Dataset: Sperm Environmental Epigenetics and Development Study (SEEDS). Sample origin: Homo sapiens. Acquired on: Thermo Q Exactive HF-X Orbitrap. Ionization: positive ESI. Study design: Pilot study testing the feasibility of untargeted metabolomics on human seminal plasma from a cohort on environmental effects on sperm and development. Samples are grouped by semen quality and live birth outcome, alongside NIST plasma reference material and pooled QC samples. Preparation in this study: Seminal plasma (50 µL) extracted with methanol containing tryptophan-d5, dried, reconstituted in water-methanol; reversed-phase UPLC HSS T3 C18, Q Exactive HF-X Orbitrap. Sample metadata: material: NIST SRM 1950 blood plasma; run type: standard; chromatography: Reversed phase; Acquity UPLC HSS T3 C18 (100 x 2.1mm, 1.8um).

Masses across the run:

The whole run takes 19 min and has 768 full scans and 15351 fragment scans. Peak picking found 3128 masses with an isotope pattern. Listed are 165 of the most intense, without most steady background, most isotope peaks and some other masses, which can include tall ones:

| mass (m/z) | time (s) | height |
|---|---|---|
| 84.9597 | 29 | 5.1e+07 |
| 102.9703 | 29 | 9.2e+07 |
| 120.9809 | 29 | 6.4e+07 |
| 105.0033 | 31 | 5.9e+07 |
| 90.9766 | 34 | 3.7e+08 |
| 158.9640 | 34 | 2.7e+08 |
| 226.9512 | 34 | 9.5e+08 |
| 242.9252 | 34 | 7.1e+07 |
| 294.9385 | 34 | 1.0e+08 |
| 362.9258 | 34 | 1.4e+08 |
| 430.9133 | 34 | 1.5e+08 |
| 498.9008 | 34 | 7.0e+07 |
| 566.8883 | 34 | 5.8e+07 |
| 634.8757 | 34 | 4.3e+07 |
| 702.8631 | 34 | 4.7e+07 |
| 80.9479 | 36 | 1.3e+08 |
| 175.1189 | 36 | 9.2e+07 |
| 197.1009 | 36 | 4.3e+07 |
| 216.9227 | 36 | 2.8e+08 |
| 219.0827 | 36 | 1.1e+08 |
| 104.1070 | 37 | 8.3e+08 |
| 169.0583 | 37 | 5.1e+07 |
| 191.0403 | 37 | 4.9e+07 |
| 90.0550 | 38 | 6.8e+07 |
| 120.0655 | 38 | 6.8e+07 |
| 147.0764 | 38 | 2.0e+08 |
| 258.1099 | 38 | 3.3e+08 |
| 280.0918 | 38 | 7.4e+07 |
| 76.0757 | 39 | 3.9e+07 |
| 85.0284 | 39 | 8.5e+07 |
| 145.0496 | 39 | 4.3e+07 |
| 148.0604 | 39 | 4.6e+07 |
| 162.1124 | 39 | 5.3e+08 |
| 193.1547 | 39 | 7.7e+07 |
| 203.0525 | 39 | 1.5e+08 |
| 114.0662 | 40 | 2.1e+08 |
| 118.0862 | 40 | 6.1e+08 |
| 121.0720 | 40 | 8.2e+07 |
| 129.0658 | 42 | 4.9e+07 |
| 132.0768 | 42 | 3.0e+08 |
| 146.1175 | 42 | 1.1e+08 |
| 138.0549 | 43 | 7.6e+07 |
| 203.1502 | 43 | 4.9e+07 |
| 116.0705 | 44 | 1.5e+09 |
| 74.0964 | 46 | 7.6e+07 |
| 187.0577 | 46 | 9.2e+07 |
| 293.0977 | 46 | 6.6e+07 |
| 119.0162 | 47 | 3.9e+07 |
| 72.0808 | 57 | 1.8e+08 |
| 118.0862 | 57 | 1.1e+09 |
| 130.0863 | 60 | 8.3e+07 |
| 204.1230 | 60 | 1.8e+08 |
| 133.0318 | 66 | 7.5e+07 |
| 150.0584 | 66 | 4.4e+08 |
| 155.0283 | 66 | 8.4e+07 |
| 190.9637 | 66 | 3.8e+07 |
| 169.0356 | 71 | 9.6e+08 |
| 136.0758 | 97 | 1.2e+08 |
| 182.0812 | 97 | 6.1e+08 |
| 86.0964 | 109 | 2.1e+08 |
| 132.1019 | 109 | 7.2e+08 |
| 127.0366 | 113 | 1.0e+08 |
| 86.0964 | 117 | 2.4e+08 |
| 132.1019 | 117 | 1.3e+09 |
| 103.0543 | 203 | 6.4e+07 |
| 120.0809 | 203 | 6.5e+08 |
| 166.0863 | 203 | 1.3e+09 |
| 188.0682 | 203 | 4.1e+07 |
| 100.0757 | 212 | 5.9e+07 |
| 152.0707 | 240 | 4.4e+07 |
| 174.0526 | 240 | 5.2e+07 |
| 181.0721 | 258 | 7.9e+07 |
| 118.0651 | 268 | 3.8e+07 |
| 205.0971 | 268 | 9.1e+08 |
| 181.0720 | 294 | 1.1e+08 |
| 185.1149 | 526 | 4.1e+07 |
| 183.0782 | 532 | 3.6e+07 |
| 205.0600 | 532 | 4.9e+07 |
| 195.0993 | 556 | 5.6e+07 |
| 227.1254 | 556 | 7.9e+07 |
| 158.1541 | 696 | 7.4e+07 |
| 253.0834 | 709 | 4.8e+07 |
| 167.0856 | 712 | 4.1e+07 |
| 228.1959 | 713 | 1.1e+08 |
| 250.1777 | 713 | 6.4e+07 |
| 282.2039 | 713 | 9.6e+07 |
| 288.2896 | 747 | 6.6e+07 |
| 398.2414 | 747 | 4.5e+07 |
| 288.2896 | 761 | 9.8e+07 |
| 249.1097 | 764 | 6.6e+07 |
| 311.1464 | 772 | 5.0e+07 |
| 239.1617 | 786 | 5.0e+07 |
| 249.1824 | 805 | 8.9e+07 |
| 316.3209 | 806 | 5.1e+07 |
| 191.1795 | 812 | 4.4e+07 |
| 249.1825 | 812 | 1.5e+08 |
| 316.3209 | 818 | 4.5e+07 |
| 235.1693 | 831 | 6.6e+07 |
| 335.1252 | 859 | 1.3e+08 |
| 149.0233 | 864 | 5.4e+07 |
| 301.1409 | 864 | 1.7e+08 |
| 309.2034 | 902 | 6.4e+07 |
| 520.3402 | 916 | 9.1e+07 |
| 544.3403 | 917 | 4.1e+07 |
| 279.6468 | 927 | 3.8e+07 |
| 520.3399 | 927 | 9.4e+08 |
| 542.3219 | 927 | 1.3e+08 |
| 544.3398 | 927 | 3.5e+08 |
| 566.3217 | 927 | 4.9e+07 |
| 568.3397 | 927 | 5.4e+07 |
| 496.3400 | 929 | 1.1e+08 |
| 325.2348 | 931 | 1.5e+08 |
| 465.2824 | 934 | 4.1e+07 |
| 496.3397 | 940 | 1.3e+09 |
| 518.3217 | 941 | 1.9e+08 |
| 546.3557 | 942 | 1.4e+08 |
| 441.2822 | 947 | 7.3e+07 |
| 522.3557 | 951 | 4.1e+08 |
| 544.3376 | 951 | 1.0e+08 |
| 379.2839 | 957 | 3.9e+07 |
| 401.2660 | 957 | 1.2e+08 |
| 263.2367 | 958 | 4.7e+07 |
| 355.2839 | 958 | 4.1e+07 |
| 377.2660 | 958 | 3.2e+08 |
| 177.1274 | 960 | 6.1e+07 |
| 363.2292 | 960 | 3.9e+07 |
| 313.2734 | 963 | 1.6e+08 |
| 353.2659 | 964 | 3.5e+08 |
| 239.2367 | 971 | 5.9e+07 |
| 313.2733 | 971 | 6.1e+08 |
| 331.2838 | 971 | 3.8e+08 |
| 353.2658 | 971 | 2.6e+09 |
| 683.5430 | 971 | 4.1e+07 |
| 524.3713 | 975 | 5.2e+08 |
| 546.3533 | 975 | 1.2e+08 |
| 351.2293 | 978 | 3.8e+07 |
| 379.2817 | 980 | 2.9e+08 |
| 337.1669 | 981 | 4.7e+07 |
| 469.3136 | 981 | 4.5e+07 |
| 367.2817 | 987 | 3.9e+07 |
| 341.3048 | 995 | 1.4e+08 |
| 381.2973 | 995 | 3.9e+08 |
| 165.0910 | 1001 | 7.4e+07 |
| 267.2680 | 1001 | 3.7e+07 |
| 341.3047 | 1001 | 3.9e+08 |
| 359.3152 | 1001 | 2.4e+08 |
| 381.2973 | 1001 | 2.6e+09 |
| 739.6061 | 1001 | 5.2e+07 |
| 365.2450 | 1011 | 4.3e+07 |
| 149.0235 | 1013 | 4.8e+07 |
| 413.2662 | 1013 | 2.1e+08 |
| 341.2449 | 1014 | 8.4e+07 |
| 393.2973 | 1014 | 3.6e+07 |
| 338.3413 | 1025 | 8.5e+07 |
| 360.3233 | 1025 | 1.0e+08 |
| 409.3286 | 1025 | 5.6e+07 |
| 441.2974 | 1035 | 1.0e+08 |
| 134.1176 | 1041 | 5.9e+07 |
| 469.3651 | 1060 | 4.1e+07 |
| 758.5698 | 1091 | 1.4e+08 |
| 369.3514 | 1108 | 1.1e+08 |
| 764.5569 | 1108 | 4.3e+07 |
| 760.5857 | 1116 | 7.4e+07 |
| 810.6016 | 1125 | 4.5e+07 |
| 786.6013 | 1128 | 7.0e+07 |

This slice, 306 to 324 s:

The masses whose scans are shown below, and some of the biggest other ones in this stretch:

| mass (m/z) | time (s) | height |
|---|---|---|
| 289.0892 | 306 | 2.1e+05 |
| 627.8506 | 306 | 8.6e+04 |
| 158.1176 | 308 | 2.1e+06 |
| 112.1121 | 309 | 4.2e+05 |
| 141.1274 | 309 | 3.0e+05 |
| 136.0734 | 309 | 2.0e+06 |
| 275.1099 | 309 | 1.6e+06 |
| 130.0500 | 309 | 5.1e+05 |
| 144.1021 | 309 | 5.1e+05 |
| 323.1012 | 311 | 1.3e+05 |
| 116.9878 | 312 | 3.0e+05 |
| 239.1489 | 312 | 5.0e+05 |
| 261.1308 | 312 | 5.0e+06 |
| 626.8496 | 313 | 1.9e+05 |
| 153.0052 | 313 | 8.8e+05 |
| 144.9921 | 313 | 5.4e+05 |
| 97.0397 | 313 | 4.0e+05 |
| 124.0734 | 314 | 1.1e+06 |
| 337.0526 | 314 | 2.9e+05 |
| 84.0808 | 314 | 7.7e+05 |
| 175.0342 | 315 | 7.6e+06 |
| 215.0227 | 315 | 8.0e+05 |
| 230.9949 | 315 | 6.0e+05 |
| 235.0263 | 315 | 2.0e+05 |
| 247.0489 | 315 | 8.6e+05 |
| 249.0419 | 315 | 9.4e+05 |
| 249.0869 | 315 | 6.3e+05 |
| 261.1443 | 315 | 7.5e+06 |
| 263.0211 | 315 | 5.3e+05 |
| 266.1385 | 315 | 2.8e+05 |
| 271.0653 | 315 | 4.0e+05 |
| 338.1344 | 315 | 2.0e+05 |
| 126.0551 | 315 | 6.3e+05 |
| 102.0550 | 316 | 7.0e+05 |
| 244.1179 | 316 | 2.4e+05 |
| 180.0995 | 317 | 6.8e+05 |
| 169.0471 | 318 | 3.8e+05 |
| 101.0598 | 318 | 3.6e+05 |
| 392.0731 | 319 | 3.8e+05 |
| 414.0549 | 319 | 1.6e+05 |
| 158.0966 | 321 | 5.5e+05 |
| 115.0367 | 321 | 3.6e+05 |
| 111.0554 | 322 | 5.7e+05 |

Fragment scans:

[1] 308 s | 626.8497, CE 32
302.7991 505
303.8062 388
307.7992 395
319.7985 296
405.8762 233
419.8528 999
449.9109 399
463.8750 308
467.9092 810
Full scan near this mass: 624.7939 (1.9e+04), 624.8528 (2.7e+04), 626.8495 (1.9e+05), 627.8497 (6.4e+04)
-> Likely inorganic or metal-containing ion. Confidence 0.80.

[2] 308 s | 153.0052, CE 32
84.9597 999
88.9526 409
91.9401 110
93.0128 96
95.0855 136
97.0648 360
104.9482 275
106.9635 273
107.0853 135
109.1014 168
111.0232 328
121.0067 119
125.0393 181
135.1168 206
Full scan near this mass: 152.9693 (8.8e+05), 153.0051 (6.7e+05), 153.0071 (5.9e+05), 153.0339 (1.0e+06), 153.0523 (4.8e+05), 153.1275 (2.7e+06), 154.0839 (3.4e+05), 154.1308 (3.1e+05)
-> No confident formula. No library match. The spectrum may be mixed.

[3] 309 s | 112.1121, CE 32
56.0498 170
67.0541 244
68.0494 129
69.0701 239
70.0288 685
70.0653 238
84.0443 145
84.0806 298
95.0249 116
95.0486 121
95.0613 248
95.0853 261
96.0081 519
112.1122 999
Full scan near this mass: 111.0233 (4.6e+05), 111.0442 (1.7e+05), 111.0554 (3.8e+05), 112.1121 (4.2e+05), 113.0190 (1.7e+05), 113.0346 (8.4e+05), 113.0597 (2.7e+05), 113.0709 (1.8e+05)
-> Best ion formula, uncertain: C7H14N+. May be an in-source fragment. The spectrum may be mixed.

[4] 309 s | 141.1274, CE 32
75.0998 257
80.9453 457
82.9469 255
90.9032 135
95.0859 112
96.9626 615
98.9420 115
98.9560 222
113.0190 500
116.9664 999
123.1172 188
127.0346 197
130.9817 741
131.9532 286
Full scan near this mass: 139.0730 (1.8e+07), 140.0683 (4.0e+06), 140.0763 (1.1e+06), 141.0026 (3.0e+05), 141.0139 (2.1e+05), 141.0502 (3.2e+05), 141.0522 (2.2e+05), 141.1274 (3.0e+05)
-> Best ion formula, uncertain: C9H17O+. Some main peaks are unassigned, so the spectrum may be mixed. The spectrum may be mixed.

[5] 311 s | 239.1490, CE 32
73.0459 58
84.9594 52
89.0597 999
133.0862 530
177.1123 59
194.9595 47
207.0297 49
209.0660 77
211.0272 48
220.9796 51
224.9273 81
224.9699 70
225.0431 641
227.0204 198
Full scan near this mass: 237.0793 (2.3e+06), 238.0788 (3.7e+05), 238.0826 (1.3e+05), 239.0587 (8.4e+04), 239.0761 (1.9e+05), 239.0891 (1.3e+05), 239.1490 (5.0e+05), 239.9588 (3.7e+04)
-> Likely formula C10H22O6 ([M+H]+, ion C10H23O6+). Confidence 0.75.
Possible structures for C10H22O6 [M+H]+ (probability):
pentaethylene glycol, OCCOCCOCCOCCOCCO, p=0.44
none of these, p=0.56
Peaks:
177.1123 = C8H17O4+ (loss of C2H6O2)
133.0862 = C6H13O3+ (loss of C4H10O3)
89.0597 = C4H9O2+ (loss of C6H14O4)

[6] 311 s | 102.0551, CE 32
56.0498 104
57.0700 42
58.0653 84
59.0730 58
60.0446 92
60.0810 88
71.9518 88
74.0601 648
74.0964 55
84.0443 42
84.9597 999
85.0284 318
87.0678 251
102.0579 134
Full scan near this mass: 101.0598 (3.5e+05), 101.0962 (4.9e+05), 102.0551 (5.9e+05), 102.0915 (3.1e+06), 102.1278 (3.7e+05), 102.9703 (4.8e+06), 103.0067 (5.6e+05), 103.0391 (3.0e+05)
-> Likely formula C4H7NO2 ([M+H]+, ion C4H8NO2+). The spectrum may be mixed.

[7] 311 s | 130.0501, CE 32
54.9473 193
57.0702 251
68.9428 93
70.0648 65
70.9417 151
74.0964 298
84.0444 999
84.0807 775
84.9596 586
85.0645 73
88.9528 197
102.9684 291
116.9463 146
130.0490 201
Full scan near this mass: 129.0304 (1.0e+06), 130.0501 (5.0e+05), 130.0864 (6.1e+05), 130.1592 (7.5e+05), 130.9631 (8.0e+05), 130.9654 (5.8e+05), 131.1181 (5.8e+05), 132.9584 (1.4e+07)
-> Likely glutamic acid, NC(CCC(=O)O)C(=O)O (C5H9NO4, [M+H-H2O]+). The spectrum may be mixed.

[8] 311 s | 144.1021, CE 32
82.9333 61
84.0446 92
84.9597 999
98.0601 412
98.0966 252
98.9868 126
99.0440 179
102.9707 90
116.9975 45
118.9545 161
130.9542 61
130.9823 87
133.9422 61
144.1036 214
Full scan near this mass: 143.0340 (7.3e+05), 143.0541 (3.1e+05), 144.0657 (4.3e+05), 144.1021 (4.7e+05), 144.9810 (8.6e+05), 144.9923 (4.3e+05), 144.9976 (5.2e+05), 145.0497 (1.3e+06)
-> Ion formula C7H14NO2+; adduct and structure open. The spectrum may be mixed.

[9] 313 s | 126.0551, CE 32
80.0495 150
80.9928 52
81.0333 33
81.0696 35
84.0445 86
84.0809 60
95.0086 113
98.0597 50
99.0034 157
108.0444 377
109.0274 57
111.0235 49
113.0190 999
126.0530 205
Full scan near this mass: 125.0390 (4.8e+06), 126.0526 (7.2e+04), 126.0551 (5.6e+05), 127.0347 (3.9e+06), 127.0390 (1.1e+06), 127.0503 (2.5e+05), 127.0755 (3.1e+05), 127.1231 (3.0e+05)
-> Best ion formula, uncertain: C6H8NO2+. Some main peaks are unassigned, so the spectrum may be mixed. The spectrum may be mixed.

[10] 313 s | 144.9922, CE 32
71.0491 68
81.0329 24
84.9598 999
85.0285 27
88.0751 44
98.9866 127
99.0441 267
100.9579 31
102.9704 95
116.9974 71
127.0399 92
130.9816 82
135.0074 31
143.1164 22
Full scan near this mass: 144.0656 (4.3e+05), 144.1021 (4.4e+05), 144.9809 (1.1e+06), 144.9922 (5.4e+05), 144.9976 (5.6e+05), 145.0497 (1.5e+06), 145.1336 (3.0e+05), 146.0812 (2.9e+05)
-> Likely inorganic or metal-containing ion. This scan alone may not settle the call. Confidence 0.78. The spectrum may be mixed.

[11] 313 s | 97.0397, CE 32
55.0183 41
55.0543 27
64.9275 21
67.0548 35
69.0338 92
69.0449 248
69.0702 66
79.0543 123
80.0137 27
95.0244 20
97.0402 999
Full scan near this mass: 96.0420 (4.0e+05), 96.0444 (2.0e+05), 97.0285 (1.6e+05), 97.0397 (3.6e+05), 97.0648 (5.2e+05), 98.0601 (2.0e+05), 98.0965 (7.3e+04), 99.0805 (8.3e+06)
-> Likely formula C4H4N2O ([M+H]+, ion C4H5N2O+). The spectrum may be mixed.

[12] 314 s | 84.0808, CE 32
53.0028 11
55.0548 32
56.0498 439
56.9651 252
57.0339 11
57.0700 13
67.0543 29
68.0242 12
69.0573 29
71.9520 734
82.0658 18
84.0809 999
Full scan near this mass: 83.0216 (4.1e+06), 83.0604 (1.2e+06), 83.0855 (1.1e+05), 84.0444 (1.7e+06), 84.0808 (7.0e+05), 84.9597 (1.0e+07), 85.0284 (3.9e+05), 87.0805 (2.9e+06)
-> Ion formula C5H10N+; adduct and structure open. The spectrum may be mixed.

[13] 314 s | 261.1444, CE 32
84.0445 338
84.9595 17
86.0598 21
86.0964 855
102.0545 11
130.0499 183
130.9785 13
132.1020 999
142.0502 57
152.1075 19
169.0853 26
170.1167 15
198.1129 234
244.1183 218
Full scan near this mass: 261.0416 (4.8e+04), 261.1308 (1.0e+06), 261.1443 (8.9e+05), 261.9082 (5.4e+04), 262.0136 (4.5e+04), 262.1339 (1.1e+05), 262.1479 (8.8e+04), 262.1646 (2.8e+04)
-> [M+H]+, C11H20N2O5, CC(C)CC(N=C(O)CCC(N)C(=O)O)C(=O)O, gamma-Glutamylleucine [level 2] Regioisomers cannot be ruled out by MS2.
Peaks:
244.1183 = C11H18NO5+ (loss of NH3)
198.1129 = C10H16NO3+ (loss of CH5NO2)
170.1167 = C9H16NO2+ (loss of C2H5NO3)
169.0853 = C9H13O3+ (loss of C2H8N2O2)
152.1075 = C9H14NO+ (loss of C2H7NO4)
142.0502 = C6H8NO3+ (loss of C5H13NO2)
132.1020 = C6H14NO2+ (loss of C5H7NO3)
130.0499 = C5H8NO3+ (loss of C6H13NO2)
102.0545 = C4H8NO2+ (loss of C7H13NO3)
86.0964 = C5H12N+ (loss of C6H9NO5)
86.0598 = C4H8NO+ (loss of C7H13NO4)
84.0445 = C4H6NO+ (loss of C7H15NO4)

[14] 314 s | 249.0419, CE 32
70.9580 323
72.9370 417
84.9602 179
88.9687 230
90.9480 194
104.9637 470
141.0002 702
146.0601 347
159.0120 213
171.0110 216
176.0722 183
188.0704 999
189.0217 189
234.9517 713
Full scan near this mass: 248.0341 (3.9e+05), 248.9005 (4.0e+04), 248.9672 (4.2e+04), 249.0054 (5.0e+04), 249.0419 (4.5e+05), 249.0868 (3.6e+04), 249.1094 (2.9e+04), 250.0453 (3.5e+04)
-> Neutral losses: C2H4O2 to 189.0217. No confident formula. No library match.

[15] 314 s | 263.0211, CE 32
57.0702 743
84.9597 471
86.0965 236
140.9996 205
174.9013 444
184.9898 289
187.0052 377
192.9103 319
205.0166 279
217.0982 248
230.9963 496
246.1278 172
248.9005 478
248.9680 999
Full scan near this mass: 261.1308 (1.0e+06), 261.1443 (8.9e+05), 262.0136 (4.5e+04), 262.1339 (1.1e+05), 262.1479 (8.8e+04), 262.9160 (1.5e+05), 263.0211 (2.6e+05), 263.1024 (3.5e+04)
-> Fragments with one fitting formula: 57.0702 C4H9+. No confident formula. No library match.

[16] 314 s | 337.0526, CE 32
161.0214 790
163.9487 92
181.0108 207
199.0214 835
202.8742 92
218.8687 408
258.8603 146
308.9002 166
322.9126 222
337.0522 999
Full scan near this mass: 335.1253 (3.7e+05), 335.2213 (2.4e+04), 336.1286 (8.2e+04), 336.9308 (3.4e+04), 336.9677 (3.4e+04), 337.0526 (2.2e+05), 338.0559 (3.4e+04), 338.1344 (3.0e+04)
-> Likely formula C13H14O9 ([M+Na]+, ion C13H14NaO9+). Confidence 0.94.
Possible structures for C13H14O9 [M+Na]+ (probability):
1-Salicylate glucuronide, O=C(O)c1ccccc1OC1OC(C(=O)O)C(O)C(O)C1O, p=0.14
O=C(O)c1ccc(OC2OC(C(=O)O)C(O)C(O)C2O)cc1, p=0.09
Salicylacyl glucuronide, O=C(OC1OC(C(=O)O)C(O)C(O)C1O)c1ccccc1O, p=0.06
O=C(O)c1cccc(OC2OC(C(=O)O)C(O)C(O)C2O)c1, p=0.03
none of these, p=0.68
Peaks:
337.0522 = C13H14NaO9+ precursor
199.0214 = C6H8NaO6+ (loss of C7H6O3)
181.0108 = C6H6NaO5+ (loss of C7H8O4)
161.0214 = C7H6NaO3+ (loss of C6H8O6)

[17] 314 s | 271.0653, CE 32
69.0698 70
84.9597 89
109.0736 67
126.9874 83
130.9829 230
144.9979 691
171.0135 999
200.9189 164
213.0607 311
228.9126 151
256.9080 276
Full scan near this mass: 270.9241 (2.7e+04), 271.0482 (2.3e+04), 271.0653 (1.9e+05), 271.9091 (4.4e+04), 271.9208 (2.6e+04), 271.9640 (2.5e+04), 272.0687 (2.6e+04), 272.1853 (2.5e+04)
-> Fragments with one fitting formula: 69.0698 C5H9+. Ranked ion formulas (unconfirmed): C13H11N4OS+ 0.09. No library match.

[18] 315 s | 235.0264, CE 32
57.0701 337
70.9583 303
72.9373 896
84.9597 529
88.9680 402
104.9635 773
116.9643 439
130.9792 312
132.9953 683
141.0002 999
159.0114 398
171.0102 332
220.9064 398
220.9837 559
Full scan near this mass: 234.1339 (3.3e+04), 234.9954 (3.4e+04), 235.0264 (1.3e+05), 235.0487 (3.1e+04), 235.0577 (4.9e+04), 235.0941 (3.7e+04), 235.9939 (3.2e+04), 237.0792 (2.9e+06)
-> Likely inorganic or metal-containing ion. Confidence 0.80. The spectrum may be mixed.

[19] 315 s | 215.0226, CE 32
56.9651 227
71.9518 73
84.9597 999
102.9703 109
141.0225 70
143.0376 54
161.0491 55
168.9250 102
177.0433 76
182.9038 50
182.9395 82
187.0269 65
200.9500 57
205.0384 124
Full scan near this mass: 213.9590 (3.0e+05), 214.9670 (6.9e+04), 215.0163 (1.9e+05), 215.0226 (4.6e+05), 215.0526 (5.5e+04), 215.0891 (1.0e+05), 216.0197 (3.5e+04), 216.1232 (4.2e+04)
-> Likely inorganic or metal-containing ion. Confidence 0.80. The spectrum may be mixed.

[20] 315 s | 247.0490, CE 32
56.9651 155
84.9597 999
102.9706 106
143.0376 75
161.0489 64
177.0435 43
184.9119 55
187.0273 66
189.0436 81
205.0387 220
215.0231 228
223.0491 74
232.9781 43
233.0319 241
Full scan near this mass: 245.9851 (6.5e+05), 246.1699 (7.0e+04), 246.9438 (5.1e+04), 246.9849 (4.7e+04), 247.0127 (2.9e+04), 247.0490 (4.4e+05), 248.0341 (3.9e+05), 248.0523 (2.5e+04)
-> Reads as calcium adduct ion (CaC8H15O6+). Confidence 0.76.

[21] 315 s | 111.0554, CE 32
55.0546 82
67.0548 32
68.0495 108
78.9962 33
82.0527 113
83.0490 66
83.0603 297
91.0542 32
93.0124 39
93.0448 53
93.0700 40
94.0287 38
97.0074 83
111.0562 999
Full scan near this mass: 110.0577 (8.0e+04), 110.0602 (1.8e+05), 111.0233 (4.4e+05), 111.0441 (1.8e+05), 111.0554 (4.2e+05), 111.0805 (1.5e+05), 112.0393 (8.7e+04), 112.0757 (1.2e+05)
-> Likely formula C5H6N2O ([M+H]+, ion C5H7N2O+). Confidence 0.82. The spectrum may be mixed.
Possible structures for C5H6N2O [M+H]+ (probability):
Imidazole-4-acetaldehyde, O=CCc1c[nH]cn1, p=0.44
none of these, p=0.56
Peaks:
111.0562 = C5H7N2O+ precursor
94.0287 = C5H4NO+ (loss of NH3)
93.0448 = C5H5N2+ (loss of H2O)
83.0603 = C4H7N2+ (loss of CO)
68.0495 = C4H6N+ (loss of HNCO)
55.0546 = C4H7+ (loss of CN2O)

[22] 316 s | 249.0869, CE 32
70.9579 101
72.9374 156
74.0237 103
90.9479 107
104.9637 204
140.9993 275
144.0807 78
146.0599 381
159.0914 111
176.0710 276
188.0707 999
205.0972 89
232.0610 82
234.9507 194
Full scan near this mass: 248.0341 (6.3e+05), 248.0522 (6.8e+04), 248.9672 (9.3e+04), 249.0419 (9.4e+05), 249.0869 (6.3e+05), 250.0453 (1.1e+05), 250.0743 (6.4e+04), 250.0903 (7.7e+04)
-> Likely formula C12H12N2O4 ([M+H]+, ion C12H13N2O4+). Confidence 0.89. The spectrum may be mixed.
Possible structures for C12H12N2O4 [M+H]+ (probability):
3-(2-amino-2-carboxyethyl)indole-1-carboxylic acid, NC(Cc1cn(C(=O)O)c2ccccc12)C(=O)O, p=0.35
2-(carboxyamino)-3-(1H-indol-3-yl)propanoic acid, O=C(O)NC(Cc1c[nH]c2ccccc12)C(=O)O, p=0.14
none of these, p=0.51
Peaks:
232.0610 = C12H10NO4+ (loss of NH3)
205.0972 = C11H13N2O2+ (loss of CO2)
188.0707 = C11H10NO2+ (loss of CH3NO2)
176.0710 = C10H10NO2+ (loss of C2H3NO2)
159.0914 = C10H11N2+ (loss of C2H2O4)
146.0599 = C9H8NO+ (loss of C3H5NO3)
144.0807 = C10H10N+ (loss of C2H3NO4)
74.0237 = C2H4NO2+ (loss of C10H9NO2)

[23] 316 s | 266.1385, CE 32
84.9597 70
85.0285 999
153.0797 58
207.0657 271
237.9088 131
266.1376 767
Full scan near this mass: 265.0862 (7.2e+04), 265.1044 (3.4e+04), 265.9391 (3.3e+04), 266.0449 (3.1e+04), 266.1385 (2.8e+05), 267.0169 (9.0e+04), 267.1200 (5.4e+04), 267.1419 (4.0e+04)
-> Best ion formula, uncertain: C14H20NO4+. Confidence 0.64.
Peaks:
266.1376 = C14H20NO4+ precursor
207.0657 = C11H11O4+ (loss of C3H9N)
85.0285 = C4H5O2+ (loss of C10H15NO2)

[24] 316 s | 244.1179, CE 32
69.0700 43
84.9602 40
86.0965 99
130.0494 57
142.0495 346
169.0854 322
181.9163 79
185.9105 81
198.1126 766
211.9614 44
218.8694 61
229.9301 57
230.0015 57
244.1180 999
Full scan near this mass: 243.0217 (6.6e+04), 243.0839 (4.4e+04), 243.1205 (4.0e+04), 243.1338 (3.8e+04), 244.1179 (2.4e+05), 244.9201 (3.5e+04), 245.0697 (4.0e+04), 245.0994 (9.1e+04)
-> Likely formula C11H17NO5 ([M+H]+, ion C11H18NO5+). Confidence 0.81.
Possible structures for C11H17NO5 [M+H]+ (probability):
CC(C)CC(C(=O)O)N1CC(C(=O)O)CC1=O, p=0.37
CCC(C)C(C(=O)O)N1CC(C(=O)O)CC1=O, p=0.05
none of these, p=0.58
Peaks:
244.1180 = C11H18NO5+ precursor
198.1126 = C10H16NO3+ (loss of CH2O2)
169.0854 = C9H13O3+ (loss of C2H5NO2)
142.0495 = C6H8NO3+ (loss of C5H10O2)
130.0494 = C5H8NO3+ (loss of C6H10O2)
86.0965 = C5H12N+ (loss of C6H6O5)
69.0700 = C5H9+ (loss of C6H9NO5)

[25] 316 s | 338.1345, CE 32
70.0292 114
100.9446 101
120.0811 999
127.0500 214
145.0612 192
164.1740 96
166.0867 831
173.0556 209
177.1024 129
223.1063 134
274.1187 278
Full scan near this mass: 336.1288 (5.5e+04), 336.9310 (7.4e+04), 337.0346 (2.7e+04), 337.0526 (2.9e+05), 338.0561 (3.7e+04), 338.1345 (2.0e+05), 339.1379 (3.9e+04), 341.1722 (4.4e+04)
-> Tentatively Asp-Gly-Phe, NC(CC(=O)O)C(=O)NCC(=O)NC(Cc1ccccc1)C(=O)O or a related isomer (C15H19N3O6, [M+H]+). Confidence 0.63.
Peaks:
274.1187 = C14H16N3O3+ (loss of CH2O2 + H2O)
177.1024 = C10H13N2O+ (loss of C5H7NO5)
173.0556 = C6H9N2O4+ (loss of C9H11NO2)
166.0867 = C9H12NO2+ (loss of C6H8N2O4)
145.0612 = C5H9N2O3+ (loss of C10H11NO3)
127.0500 = C5H7N2O2+
120.0811 = C8H10N+
70.0292 = C3H4NO+

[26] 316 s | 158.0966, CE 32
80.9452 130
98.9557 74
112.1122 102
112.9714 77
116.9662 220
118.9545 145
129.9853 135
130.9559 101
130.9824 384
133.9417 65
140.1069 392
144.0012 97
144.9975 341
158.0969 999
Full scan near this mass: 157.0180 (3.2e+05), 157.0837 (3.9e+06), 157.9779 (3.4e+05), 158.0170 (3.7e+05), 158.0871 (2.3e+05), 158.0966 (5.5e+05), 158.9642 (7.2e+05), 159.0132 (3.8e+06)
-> No confident formula. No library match. The spectrum may be mixed.

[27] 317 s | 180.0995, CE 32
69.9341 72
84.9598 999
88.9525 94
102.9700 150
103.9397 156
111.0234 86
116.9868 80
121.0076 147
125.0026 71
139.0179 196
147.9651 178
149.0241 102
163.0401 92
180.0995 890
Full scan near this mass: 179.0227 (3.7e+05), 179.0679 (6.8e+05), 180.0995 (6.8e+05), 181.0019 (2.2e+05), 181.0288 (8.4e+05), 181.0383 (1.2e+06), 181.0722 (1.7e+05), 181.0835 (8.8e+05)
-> Ion formula C8H15NNaO2+; adduct and structure open. This ion alone may not settle the call. Some main peaks are unassigned, so the spectrum may be mixed.

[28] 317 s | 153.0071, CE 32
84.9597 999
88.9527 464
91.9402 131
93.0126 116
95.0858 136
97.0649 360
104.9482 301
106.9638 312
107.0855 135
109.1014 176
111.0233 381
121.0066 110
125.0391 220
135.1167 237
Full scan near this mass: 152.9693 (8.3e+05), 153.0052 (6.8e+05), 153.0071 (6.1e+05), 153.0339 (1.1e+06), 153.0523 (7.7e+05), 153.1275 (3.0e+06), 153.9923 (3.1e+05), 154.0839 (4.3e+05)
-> No confident formula. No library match. The spectrum may be mixed.

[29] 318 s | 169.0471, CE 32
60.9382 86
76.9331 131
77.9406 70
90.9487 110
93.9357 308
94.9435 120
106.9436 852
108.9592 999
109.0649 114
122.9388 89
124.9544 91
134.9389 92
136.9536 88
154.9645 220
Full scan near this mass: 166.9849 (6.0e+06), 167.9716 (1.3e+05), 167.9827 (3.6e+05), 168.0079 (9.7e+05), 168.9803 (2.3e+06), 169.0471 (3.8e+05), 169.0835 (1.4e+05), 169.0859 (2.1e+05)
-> Ion formula C6H10NaO4+; adduct and structure open. This ion alone may not settle the call. Some main peaks are unassigned, so the spectrum may be mixed. The spectrum may be mixed.

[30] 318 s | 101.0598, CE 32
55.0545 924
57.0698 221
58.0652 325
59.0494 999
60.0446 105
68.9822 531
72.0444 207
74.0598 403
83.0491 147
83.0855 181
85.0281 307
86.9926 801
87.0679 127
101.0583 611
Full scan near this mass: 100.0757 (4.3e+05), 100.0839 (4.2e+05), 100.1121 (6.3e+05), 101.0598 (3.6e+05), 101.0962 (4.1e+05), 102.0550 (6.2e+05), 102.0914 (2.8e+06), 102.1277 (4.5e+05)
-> Neutral losses: C2H2O to 59.0494, CH2O2 to 55.0545. Fragments with one fitting formula: 85.0281 C4H5O2+, 83.0491 C5H7O+, 72.0444 C3H6NO+, 60.0446 C2H6NO+, 59.0494 C3H7O+, 57.0698 C4H9+, 55.0545 C4H7+. No confident formula. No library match. The spectrum may be mixed.

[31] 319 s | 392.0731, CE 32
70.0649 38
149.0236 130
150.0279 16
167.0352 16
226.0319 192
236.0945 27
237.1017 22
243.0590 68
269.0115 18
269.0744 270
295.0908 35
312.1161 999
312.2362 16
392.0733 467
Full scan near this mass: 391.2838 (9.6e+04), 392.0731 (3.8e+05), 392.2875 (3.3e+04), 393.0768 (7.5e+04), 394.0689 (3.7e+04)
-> Likely formula C17H17N3O4S2 ([M+H]+, ion C17H18N3O4S2+). Confidence 0.99.
Possible structures for C17H17N3O4S2 [M+H]+ (probability):
O=S(=O)(O)Oc1ccc2c(c1)Sc1ccccc1C(N1CCNCC1)=N2 (in silico), p=0.22
none of these, p=0.78
Peaks:
392.0733 = C17H18N3O4S2+ precursor
312.1161 = C17H18N3OS+ (loss of SO3)
269.0744 = C15H13N2OS+ (loss of C2H5NO3S)
243.0590 = C13H11N2OS+ (loss of C4H7NO3S)
149.0236 = C8H5O3+

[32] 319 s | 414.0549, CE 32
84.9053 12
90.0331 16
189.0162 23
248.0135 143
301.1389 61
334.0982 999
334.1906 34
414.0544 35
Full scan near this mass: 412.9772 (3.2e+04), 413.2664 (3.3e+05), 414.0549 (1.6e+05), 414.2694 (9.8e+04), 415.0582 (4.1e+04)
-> Likely formula C17H17N3O4S2 ([M+Na]+, ion C17H17N3NaO4S2+). This ion alone may not settle the call. Confidence 0.92.
Peaks:
414.0544 = C17H17N3NaO4S2+ precursor
334.0982 = C17H17N3NaOS+ (loss of SO3)

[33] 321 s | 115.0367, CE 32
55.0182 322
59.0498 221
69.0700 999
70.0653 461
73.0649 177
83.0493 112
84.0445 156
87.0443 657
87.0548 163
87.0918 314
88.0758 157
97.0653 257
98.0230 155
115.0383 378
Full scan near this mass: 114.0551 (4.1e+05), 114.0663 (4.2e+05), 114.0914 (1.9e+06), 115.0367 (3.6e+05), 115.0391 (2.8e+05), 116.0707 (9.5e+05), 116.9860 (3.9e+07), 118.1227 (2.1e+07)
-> No confident formula. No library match. The spectrum may be mixed.

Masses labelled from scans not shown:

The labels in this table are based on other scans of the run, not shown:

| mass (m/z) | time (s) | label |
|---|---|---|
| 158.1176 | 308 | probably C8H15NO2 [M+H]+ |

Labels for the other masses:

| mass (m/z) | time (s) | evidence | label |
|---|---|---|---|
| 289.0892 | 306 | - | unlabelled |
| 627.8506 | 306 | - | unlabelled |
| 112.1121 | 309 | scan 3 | tentatively C7H14N+ (the spectrum may be mixed) |
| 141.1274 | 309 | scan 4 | tentatively C9H17O+ (the spectrum may be mixed) |
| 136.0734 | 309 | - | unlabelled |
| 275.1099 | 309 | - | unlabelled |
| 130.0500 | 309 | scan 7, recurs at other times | likely glutamic acid, C5H9NO4 [M+H-H2O]+ (the spectrum may be mixed) (perhaps background, or a peak's tail) |
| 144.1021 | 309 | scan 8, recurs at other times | probably C7H14NO2+ (the spectrum may be mixed) (perhaps background, or a peak's tail) |
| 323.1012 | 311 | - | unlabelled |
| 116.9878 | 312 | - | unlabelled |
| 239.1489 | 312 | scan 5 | probably C10H22O6 [M+H]+ |
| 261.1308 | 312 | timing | probably [M+Na]+ of the molecule that gives 239.1489 (C10H22O6) |
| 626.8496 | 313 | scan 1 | probably an inorganic or metal-containing ion |
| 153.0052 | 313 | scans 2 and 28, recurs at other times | unlabelled (perhaps background, or a peak's tail) |
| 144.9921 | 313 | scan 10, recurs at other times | probably an inorganic or metal-containing ion (perhaps background, or a peak's tail) |
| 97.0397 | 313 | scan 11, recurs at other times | probably C4H4N2O [M+H]+ (the spectrum may be mixed) (perhaps background, or a peak's tail) |
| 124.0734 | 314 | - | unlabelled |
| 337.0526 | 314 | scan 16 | probably C13H14O9 [M+Na]+ |
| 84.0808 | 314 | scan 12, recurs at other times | probably C5H10N+ (the spectrum may be mixed) (perhaps background, or a peak's tail) |
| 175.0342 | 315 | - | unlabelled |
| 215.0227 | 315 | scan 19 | probably an inorganic or metal-containing ion |
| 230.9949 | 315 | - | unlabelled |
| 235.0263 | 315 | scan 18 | probably an inorganic or metal-containing ion |
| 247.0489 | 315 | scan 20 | probably a calcium adduct ion |
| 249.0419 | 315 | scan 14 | unlabelled |
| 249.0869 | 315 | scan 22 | probably C12H12N2O4 [M+H]+ (the spectrum may be mixed) |
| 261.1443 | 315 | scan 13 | putatively gamma-Glutamylleucine or an isomer, C11H20N2O5 [M+H]+ |
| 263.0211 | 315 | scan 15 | unlabelled |
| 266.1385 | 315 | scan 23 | tentatively C14H20NO4+ |
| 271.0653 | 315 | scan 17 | unlabelled |
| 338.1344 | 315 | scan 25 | tentatively Asp-Gly-Phe or an isomer, C15H19N3O6 [M+H]+ |
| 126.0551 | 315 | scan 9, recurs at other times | tentatively C6H8NO2+ (the spectrum may be mixed) (perhaps background, or a peak's tail) |
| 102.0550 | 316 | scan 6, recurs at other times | probably C4H7NO2 [M+H]+ (the spectrum may be mixed) (perhaps background, or a peak's tail) |
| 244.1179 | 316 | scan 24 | probably C11H17NO5 [M+H]+ |
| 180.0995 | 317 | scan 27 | probably C8H15NNaO2+ (the spectrum may be mixed) |
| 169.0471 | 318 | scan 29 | probably C6H10NaO4+ (the spectrum may be mixed) |
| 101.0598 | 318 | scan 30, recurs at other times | unlabelled (perhaps background, or a peak's tail) |
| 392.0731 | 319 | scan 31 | probably C17H17N3O4S2 [M+H]+ |
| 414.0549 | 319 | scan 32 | probably C17H17N3O4S2 [M+Na]+ |
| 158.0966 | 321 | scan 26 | unlabelled |
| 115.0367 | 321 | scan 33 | unlabelled |
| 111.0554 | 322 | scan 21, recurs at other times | probably C5H6N2O [M+H]+ (the spectrum may be mixed) (perhaps background, or a peak's tail) |

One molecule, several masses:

- At 312 s, 2 masses probably come from one molecule, C10H22O6: 239.1489 [M+H]+ and 261.1308 [M+Na]+.